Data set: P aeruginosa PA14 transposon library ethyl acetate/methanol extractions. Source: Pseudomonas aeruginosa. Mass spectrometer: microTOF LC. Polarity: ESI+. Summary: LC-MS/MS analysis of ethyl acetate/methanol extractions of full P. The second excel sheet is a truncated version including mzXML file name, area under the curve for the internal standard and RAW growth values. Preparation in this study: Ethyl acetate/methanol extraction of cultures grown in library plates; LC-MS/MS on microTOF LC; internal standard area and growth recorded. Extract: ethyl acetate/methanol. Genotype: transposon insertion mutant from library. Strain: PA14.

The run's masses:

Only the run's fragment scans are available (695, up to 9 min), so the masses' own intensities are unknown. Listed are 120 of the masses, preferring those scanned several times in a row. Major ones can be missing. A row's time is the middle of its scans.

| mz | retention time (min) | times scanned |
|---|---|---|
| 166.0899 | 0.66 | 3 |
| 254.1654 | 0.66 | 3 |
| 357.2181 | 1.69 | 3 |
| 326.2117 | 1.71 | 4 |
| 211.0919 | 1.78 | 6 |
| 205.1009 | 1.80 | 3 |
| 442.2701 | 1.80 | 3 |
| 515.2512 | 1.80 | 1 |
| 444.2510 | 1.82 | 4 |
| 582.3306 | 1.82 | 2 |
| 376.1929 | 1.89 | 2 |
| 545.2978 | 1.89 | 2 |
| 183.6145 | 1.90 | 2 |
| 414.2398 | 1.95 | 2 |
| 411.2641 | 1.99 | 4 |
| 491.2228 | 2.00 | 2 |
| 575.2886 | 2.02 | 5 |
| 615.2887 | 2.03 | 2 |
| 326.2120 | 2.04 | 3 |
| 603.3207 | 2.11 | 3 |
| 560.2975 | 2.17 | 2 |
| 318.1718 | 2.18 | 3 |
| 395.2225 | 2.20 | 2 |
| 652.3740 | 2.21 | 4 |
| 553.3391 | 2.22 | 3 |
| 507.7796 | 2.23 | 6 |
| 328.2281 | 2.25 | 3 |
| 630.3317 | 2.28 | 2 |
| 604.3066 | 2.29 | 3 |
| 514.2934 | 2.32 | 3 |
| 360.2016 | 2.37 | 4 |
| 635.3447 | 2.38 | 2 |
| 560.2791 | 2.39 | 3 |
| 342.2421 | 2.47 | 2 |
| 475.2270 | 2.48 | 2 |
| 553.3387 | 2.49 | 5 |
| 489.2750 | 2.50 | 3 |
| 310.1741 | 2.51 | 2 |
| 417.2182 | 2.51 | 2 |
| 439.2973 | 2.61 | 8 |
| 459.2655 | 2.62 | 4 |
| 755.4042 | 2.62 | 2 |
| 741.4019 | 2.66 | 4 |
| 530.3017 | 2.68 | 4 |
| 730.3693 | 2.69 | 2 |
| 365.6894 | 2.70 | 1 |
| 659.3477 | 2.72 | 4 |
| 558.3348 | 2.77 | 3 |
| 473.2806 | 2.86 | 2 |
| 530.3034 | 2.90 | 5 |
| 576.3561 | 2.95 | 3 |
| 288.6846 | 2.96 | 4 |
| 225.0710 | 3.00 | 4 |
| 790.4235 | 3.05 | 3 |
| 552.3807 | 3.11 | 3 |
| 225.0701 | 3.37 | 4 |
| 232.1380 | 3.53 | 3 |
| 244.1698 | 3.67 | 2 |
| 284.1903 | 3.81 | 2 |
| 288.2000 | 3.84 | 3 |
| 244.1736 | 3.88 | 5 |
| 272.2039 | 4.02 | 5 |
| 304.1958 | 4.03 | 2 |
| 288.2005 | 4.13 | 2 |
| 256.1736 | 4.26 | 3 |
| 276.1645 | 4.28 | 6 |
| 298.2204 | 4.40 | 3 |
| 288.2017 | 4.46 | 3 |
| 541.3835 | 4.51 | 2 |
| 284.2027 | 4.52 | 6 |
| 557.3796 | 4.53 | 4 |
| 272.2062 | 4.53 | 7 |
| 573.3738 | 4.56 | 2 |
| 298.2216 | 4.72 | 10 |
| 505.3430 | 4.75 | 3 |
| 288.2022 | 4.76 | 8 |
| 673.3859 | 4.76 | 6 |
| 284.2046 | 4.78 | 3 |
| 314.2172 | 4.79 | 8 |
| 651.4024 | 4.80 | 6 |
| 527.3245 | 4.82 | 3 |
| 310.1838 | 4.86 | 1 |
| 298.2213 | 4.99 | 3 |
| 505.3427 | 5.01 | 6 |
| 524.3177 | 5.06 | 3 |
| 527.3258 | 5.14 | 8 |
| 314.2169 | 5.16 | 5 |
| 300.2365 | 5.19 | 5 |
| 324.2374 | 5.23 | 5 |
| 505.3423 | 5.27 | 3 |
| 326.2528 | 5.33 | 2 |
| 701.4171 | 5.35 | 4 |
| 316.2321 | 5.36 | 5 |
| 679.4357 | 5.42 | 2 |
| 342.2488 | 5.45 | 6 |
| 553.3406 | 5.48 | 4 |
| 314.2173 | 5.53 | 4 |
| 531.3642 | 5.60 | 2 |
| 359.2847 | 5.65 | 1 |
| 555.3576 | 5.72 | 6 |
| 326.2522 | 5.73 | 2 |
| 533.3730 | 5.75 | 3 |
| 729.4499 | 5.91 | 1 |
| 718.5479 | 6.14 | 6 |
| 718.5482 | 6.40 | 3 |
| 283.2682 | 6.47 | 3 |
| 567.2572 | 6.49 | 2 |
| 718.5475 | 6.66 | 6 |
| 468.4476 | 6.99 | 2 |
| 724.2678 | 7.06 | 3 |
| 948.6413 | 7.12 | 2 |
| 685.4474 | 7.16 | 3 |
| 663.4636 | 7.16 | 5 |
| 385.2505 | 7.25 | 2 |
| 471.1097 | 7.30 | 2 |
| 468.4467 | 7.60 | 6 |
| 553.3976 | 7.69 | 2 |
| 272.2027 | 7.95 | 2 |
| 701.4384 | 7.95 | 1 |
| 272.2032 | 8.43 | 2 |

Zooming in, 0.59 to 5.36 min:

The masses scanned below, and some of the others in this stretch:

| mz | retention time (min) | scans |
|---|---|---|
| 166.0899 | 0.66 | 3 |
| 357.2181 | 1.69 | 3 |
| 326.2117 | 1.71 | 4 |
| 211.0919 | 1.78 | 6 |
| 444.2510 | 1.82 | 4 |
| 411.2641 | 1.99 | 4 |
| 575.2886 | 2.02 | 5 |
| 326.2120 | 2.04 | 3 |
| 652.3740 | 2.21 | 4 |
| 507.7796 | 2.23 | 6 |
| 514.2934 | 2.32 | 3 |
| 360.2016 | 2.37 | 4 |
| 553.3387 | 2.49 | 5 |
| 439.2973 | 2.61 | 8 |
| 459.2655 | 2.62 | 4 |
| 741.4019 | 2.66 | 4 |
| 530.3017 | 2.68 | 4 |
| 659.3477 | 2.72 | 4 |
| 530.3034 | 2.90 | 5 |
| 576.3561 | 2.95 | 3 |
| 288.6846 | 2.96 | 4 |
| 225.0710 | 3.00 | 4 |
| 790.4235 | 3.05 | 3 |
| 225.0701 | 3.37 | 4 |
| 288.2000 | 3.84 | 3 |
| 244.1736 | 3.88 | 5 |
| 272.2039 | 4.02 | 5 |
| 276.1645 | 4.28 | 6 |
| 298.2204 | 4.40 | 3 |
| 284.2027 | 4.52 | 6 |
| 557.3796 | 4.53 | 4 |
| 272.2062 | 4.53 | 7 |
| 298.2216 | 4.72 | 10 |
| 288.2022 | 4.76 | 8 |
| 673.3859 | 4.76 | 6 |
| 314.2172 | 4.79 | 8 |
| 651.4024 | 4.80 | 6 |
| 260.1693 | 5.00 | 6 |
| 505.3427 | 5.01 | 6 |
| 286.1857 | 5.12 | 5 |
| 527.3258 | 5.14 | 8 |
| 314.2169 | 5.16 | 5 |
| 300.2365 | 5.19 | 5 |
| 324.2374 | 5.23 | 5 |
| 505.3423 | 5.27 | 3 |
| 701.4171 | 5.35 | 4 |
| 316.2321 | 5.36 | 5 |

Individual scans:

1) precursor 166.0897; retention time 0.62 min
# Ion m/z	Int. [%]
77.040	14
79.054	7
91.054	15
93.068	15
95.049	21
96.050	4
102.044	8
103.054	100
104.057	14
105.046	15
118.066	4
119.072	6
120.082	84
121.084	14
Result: [M+H]+ of C9H11NO2; a weak lead is Phenylalanine, NC(Cc1ccccc1)C(=O)O or something close to it. Confidence 0.52.
Chance of each structure for C9H11NO2 [M+H]+:
  Phenylalanine, NC(Cc1ccccc1)C(=O)O, p=35%
  other, p=65%
Annotated peaks:
  120.082 C8H10N+ (CH2O2 lost)
  118.066 C8H8N+ (CH4O2 lost)
  103.054 C8H7+ (CH5NO2 lost)
  95.049 C6H7O+ (C3H5NO lost)
  93.068 C7H9+ (C2H3NO2 lost)
  91.054 C7H7+ (C2H5NO2 lost)
  79.054 C6H7+ (C3H5NO2 lost)
  77.040 C6H5+ (C3H7NO2 lost)

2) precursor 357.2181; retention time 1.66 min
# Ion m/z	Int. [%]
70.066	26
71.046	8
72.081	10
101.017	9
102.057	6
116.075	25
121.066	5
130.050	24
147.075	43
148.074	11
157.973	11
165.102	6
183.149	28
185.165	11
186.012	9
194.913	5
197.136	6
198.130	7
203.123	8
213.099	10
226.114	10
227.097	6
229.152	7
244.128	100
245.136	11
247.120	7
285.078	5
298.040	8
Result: Ion C16H29N4O5+, likely [M+H]+ of C16H28N4O5; structure open. A better scan would help confirm this. Confidence 0.75.
Chance of each structure for C16H28N4O5 [M+H]+:
  Ile-Pro-Gln, CCC(C)C(N)C(=O)N1CCCC1C(=O)NC(CCC(N)=O)C(=O)O, p=9%
  Leu-Pro-Gln, CC(C)CC(N)C(=O)N1CCCC1C(=O)NC(CCC(N)=O)C(=O)O, p=6%
  other, p=85%
Annotated peaks:
  245.136 C12H21O5+
  244.128 C10H18N3O4+
  229.152 C11H21N2O3+
  213.099 C8H13N4O3+
  185.165 C10H21N2O+
  183.149 C10H19N2O+
  165.102 C9H13N2O+
  147.075 C5H11N2O3+
  130.050 C5H8NO3+
  121.066 C8H9O+
  72.081 C4H10N+
  70.066 C4H8N+

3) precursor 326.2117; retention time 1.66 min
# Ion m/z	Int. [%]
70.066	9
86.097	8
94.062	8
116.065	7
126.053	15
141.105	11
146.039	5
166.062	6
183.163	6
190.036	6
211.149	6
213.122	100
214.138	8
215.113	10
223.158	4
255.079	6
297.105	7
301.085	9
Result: Ion C16H28N3O4+, likely [M+H]+ of C16H27N3O4; structure open. A better scan would help confirm this. Confidence 0.73.
Chance of each structure for C16H27N3O4 [M+H]+:
  Ile-Pro-Pro, CCC(C)C(N)C(=O)N1CCCC1C(=O)N1CCCC1C(=O)O, p=22%
  Leu-Pro-Pro, CC(C)CC(N)C(=O)N1CCCC1C(=O)N1CCCC1C(=O)O, p=21%
  Pro-Ile-Pro, CCC(C)C(NC(=O)C1CCCN1)C(=O)N1CCCC1C(=O)O, p=3%
  other, p=54%
Annotated peaks:
  213.122 C10H17N2O3+
  166.062 C7H8N3O2+
  126.053 C6H8NO2+
  86.097 C5H12N+
  70.066 C4H8N+

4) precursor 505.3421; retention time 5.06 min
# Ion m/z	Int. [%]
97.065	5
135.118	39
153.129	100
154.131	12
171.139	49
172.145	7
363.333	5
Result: Likely Rha-C10-C10, CCCCCCCC(CC(=O)O)OC(=O)CC(CCCCCCC)OC1OC(C)C(O)C(O)C1O or a close isomer (C26H48O9, [M+H]+). Confidence 0.78. Likely class: Fatty Acyls.
Annotated peaks:
  171.139 C10H19O2+
  153.129 C10H17O+
  135.118 C10H15+
  97.065 C6H9O+

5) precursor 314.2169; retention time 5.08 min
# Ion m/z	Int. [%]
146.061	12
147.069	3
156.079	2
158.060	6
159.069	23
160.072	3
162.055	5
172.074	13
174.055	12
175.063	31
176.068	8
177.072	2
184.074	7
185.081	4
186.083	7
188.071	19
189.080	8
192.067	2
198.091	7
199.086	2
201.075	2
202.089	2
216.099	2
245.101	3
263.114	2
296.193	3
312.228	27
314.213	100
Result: Ion C20H28NO2+, likely [M+H]+ of C20H27NO2; structure open. Confidence 0.70.
Chance of each structure for C20H27NO2 [M+H]+:
  1-hydroxy-2-[(Z)-undec-4-enyl]quinolin-4-one, CCCCCCC=CCCCc1cc(=O)c2ccccc2n1O, p=7%
  1-methoxy-3-methyl-2-[(E)-non-2-enyl]quinolin-4-one, CCCCCCC=CCc1c(C)c(=O)c2ccccc2n1OC, p=5%
  other, p=88%
Annotated peaks:
  314.213 C20H28NO2+ (precursor)
  198.091 C13H12NO+
  188.071 C11H10NO2+
  174.055 C10H8NO2+
  172.074 C11H10NO+
  162.055 C9H8NO2+
  158.060 C10H8NO+
  156.079 C11H10N+
  146.061 C9H8NO+

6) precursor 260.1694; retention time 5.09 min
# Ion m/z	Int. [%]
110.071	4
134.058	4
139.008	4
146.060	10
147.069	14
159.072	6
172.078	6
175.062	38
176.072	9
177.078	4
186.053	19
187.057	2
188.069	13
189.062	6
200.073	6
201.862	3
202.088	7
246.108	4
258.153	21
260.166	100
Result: Reads as calcium adduct ion (CaC15H26N+). A better scan would help confirm this. Confidence 0.71.

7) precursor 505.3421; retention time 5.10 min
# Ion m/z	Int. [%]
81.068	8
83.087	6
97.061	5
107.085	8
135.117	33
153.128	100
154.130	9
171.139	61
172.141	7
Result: Likely Rha-C10-C10, CCCCCCCC(CC(=O)O)OC(=O)CC(CCCCCCC)OC1OC(C)C(O)C(O)C1O or a close isomer (C26H48O9, [M+H]+). Confidence 0.79. Likely class: Fatty Acyls.
Annotated peaks:
  171.139 C10H19O2+
  153.128 C10H17O+
  135.117 C10H15+
  107.085 C8H11+
  83.087 C6H11+
  81.068 C6H9+

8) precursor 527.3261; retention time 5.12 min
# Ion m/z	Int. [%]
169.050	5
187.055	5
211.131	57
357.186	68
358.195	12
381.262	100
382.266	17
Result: Likely Rha-C10-C10, CCCCCCCC(CC(=O)O)OC(=O)CC(CCCCCCC)OC1OC(C)C(O)C(O)C1O or a close isomer (C26H48O9, [M+Na]+). Confidence 0.79. Likely class: Fatty Acyls.
Annotated peaks:
  381.262 C20H38NaO5+
  357.186 C16H30NaO7+
  169.050 C8H9O4+

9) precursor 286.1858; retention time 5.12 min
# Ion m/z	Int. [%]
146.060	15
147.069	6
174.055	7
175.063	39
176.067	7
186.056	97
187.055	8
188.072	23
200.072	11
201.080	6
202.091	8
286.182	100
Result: Reads as calcium adduct ion (CaC17H28N+). Confidence 0.81.

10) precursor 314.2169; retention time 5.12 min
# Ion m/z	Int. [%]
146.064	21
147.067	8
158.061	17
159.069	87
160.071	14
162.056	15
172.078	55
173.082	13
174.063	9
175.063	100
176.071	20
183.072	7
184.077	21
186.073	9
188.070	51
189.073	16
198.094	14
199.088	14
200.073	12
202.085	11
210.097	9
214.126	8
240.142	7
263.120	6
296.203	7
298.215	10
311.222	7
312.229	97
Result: Best ion formula, uncertain: C20H28NO2+. Confidence 0.74.
Chance of each structure for C20H27NO2 [M+H]+:
  1-hydroxy-2-[(Z)-undec-4-enyl]quinolin-4-one, CCCCCCC=CCCCc1cc(=O)c2ccccc2n1O, p=7%
  1-methoxy-3-methyl-2-[(E)-non-2-enyl]quinolin-4-one, CCCCCCC=CCc1c(C)c(=O)c2ccccc2n1OC, p=5%
  other, p=88%
Annotated peaks:
  296.203 C20H26NO+ (H2O lost)
  202.085 C12H12NO2+
  200.073 C12H10NO2+
  188.070 C11H10NO2+
  184.077 C12H10NO+
  176.071 C10H10NO2+
  162.056 C9H8NO2+
  158.061 C10H8NO+

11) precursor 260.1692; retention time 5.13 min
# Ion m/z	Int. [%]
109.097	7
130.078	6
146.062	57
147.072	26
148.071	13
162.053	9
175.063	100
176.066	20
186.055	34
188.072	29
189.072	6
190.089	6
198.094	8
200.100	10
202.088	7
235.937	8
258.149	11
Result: Ion C16H22NO2+, likely [M+H]+ of C16H21NO2; structure open. Confidence 0.75.
Chance of each structure for C16H21NO2 [M+H]+:
  2-heptyl-3-hydroxy-4(1H)-Quinolone, CCCCCCCc1nc2ccccc2c(O)c1O, p=24%
  other, p=76%
Annotated peaks:
  202.088 C12H12NO2+ (C4H10 lost)
  188.072 C11H10NO2+ (C5H12 lost)
  146.062 C9H8NO+

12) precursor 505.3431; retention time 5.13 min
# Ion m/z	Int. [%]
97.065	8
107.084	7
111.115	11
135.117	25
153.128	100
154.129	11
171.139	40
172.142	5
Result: Likely Rha-C10-C10, CCCCCCCC(CC(=O)O)OC(=O)CC(CCCCCCC)OC1OC(C)C(O)C(O)C1O or a close isomer (C26H48O9, [M+H]+). Confidence 0.80. Likely class: Fatty Acyls.
Annotated peaks:
  171.139 C10H19O2+
  153.128 C10H17O+
  135.117 C10H15+
  111.115 C8H15+
  107.084 C8H11+
  97.065 C6H9O+

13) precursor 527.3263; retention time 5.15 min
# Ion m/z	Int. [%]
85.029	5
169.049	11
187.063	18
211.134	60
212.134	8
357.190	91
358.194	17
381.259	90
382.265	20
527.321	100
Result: Likely Rha-C10-C10, CCCCCCCC(CC(=O)O)OC(=O)CC(CCCCCCC)OC1OC(C)C(O)C(O)C1O or a close isomer (C26H48O9, [M+Na]+). Confidence 0.80. Likely class: Fatty Acyls.
Annotated peaks:
  527.321 C26H48NaO9+ (precursor)
  381.259 C20H38NaO5+
  211.134 C12H19O3+
  85.029 C4H5O2+

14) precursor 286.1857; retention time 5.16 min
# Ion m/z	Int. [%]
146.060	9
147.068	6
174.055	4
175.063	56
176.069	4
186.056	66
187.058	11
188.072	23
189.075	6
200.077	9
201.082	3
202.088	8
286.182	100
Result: Reads as calcium adduct ion (CaC15H29NNa+). Confidence 0.79.

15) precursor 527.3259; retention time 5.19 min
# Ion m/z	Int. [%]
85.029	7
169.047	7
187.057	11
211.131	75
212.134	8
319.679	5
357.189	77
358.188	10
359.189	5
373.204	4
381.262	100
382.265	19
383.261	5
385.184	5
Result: Likely Rha-C10-C10, CCCCCCCC(CC(=O)O)OC(=O)CC(CCCCCCC)OC1OC(C)C(O)C(O)C1O or a close isomer (C26H48O9, [M+Na]+). Confidence 0.80. Likely class: Fatty Acyls.
Annotated peaks:
  385.184 C17H30NaO8+
  381.262 C20H38NaO5+
  187.057 C6H12NaO5+
  169.047 C6H10NaO4+
  85.029 C4H5O2+

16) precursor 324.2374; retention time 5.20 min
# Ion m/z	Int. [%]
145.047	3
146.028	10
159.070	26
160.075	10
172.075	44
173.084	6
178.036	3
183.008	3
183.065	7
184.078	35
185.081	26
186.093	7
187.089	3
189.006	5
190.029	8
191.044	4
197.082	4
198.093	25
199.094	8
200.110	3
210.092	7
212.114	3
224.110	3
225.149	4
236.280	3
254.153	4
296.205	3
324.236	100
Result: Ion formula C22H30NO+; adduct and structure open.

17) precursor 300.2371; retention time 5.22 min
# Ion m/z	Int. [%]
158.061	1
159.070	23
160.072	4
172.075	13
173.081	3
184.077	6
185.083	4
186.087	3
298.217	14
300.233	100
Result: Likely 2-Undecyl-4(1H)-quinolinone, CCCCCCCCCCCc1cc(=O)c2ccccc2[nH]1 or a close isomer (C20H29NO, [M+H]+). Confidence 0.73. Likely class: Quinolines and derivatives.
Annotated peaks:
  300.233 C20H30NO+ (precursor)
  172.075 C11H10NO+
  158.061 C10H8NO+

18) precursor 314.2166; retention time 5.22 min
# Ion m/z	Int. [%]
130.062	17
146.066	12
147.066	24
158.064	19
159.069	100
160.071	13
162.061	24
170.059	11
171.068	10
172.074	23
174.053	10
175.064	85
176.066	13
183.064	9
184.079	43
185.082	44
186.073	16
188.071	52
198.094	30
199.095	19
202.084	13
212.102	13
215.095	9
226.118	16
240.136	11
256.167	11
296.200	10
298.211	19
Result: Ion C20H28NO2+, likely [M+H]+ of C20H27NO2; structure open. Confidence 0.72.
Annotated peaks:
  296.200 C20H26NO+ (H2O lost)
  256.167 C17H22NO+ (C3H6O lost)
  240.136 C16H18NO+ (C4H10O lost)
  188.071 C11H10NO2+
  174.053 C10H8NO2+
  172.074 C11H10NO+
  170.059 C11H8NO+

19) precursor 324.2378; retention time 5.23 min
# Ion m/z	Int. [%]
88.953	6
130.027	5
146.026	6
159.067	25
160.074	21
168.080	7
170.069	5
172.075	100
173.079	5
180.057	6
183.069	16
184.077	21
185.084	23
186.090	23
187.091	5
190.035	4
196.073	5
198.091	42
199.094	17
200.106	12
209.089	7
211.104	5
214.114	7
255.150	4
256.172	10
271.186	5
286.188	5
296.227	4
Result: Best ion formula, uncertain: C22H30NO+. Confidence 0.78.
Annotated peaks:
  256.172 C17H22NO+ (C5H8 lost)
  200.106 C13H14NO+
  198.091 C13H12NO+
  186.090 C12H12NO+
  184.077 C12H10NO+
  172.075 C11H10NO+
  168.080 C12H10N+
  160.074 C10H10NO+

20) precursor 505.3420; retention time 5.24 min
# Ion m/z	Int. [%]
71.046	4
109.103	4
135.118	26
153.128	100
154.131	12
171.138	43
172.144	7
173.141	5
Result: Likely Rha-C10-C10, CCCCCCCC(CC(=O)O)OC(=O)CC(CCCCCCC)OC1OC(C)C(O)C(O)C1O or a close isomer (C26H48O9, [M+H]+). Confidence 0.79. Likely class: Fatty Acyls.
Annotated peaks:
  171.138 C10H19O2+
  153.128 C10H17O+
  135.118 C10H15+

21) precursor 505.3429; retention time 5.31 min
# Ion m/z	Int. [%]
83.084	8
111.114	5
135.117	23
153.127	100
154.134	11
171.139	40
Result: Likely Rha-C10-C10, CCCCCCCC(CC(=O)O)OC(=O)CC(CCCCCCC)OC1OC(C)C(O)C(O)C1O or a close isomer (C26H48O9, [M+H]+). Confidence 0.78. Likely class: Fatty Acyls.
Annotated peaks:
  171.139 C10H19O2+
  153.127 C10H17O+
  135.117 C10H15+

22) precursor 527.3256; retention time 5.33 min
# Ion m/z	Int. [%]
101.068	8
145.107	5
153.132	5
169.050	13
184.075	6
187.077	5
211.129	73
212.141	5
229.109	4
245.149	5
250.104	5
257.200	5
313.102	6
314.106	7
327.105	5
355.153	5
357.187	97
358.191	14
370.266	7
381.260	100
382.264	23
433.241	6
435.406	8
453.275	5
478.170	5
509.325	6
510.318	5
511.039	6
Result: Likely Rha-C10-C10, CCCCCCCC(CC(=O)O)OC(=O)CC(CCCCCCC)OC1OC(C)C(O)C(O)C1O or a close isomer (C26H48O9, [M+Na]+). Confidence 0.77. Likely class: Fatty Acyls.
Annotated peaks:
  381.260 C20H38NaO5+
  327.105 C13H20NaO8+
  245.149 C14H22NaO2+
  229.109 C11H17O5+
  211.129 C10H20NaO3+
  187.077 C12H11O2+
  169.050 C8H9O4+

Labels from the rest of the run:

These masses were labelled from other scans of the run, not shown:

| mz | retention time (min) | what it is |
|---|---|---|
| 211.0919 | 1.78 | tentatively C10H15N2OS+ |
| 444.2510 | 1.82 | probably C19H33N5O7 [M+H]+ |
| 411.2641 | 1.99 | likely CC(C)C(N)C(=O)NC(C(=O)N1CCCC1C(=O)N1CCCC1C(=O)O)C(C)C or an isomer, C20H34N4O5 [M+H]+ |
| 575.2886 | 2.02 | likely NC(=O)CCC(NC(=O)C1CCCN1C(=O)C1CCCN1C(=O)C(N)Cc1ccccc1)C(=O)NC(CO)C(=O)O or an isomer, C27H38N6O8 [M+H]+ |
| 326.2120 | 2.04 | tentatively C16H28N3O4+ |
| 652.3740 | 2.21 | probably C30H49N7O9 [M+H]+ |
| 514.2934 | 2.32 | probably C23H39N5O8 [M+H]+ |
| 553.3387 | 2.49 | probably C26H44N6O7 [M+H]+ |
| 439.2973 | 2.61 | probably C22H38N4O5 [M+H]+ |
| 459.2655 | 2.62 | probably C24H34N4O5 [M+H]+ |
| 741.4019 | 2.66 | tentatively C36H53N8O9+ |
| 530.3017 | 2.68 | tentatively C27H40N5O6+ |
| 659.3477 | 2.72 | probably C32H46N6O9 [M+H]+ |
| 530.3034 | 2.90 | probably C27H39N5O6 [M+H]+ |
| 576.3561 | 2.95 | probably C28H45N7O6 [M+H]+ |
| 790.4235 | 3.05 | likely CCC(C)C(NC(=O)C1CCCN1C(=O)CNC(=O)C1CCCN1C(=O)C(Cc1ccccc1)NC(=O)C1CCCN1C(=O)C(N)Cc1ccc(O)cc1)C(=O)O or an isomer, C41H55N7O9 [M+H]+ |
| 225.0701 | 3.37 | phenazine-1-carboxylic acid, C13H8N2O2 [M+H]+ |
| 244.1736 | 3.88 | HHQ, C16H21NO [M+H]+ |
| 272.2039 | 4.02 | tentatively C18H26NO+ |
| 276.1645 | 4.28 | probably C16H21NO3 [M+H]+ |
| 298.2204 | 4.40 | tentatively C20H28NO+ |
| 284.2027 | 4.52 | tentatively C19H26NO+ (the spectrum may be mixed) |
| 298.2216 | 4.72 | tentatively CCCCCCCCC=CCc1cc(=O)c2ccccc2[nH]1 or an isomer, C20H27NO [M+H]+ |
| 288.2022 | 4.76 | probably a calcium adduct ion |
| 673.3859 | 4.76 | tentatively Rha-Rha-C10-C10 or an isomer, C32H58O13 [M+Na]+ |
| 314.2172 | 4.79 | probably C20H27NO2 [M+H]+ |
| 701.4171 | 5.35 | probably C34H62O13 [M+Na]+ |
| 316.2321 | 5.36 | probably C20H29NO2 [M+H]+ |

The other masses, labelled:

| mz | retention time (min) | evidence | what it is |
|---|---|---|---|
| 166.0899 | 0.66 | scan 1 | tentatively Phenylalanine or an isomer, C9H11NO2 [M+H]+ |
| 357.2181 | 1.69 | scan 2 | probably C16H28N4O5 [M+H]+ |
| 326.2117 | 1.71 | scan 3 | probably C16H27N3O4 [M+H]+ |
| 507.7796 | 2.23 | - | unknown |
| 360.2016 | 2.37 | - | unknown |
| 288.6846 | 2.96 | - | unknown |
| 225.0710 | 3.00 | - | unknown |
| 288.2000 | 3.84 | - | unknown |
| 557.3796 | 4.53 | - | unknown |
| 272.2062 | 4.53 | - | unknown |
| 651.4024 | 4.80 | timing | probably [M+H]+ of the molecule that gives 673.3859 (tentatively Rha-Rha-C10-C10 or an isomer) |
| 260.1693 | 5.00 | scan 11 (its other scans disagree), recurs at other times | probably C16H21NO2 [M+H]+ (perhaps background, or a peak's tail) |
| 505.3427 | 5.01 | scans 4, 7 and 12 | likely Rha-C10-C10 or an isomer, C26H48O9 [M+H]+ |
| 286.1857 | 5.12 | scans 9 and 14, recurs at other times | probably a calcium adduct ion (perhaps background, or a peak's tail) |
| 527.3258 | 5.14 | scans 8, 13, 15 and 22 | likely Rha-C10-C10 or an isomer, C26H48O9 [M+Na]+ |
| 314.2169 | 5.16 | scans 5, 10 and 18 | probably C20H27NO2 [M+H]+ |
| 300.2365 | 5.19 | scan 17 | likely 2-Undecyl-4(1H)-quinolinone or an isomer, C20H29NO [M+H]+ |
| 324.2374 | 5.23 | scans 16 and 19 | probably C22H30NO+ |
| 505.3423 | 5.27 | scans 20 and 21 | likely Rha-C10-C10 or an isomer, C26H48O9 [M+H]+ |

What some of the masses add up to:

- At 4.76 min, 2 masses probably come from one molecule, tentatively Rha-Rha-C10-C10 or an isomer (C32H58O13): 673.3859 [M+Na]+ and 651.4024 [M+H]+.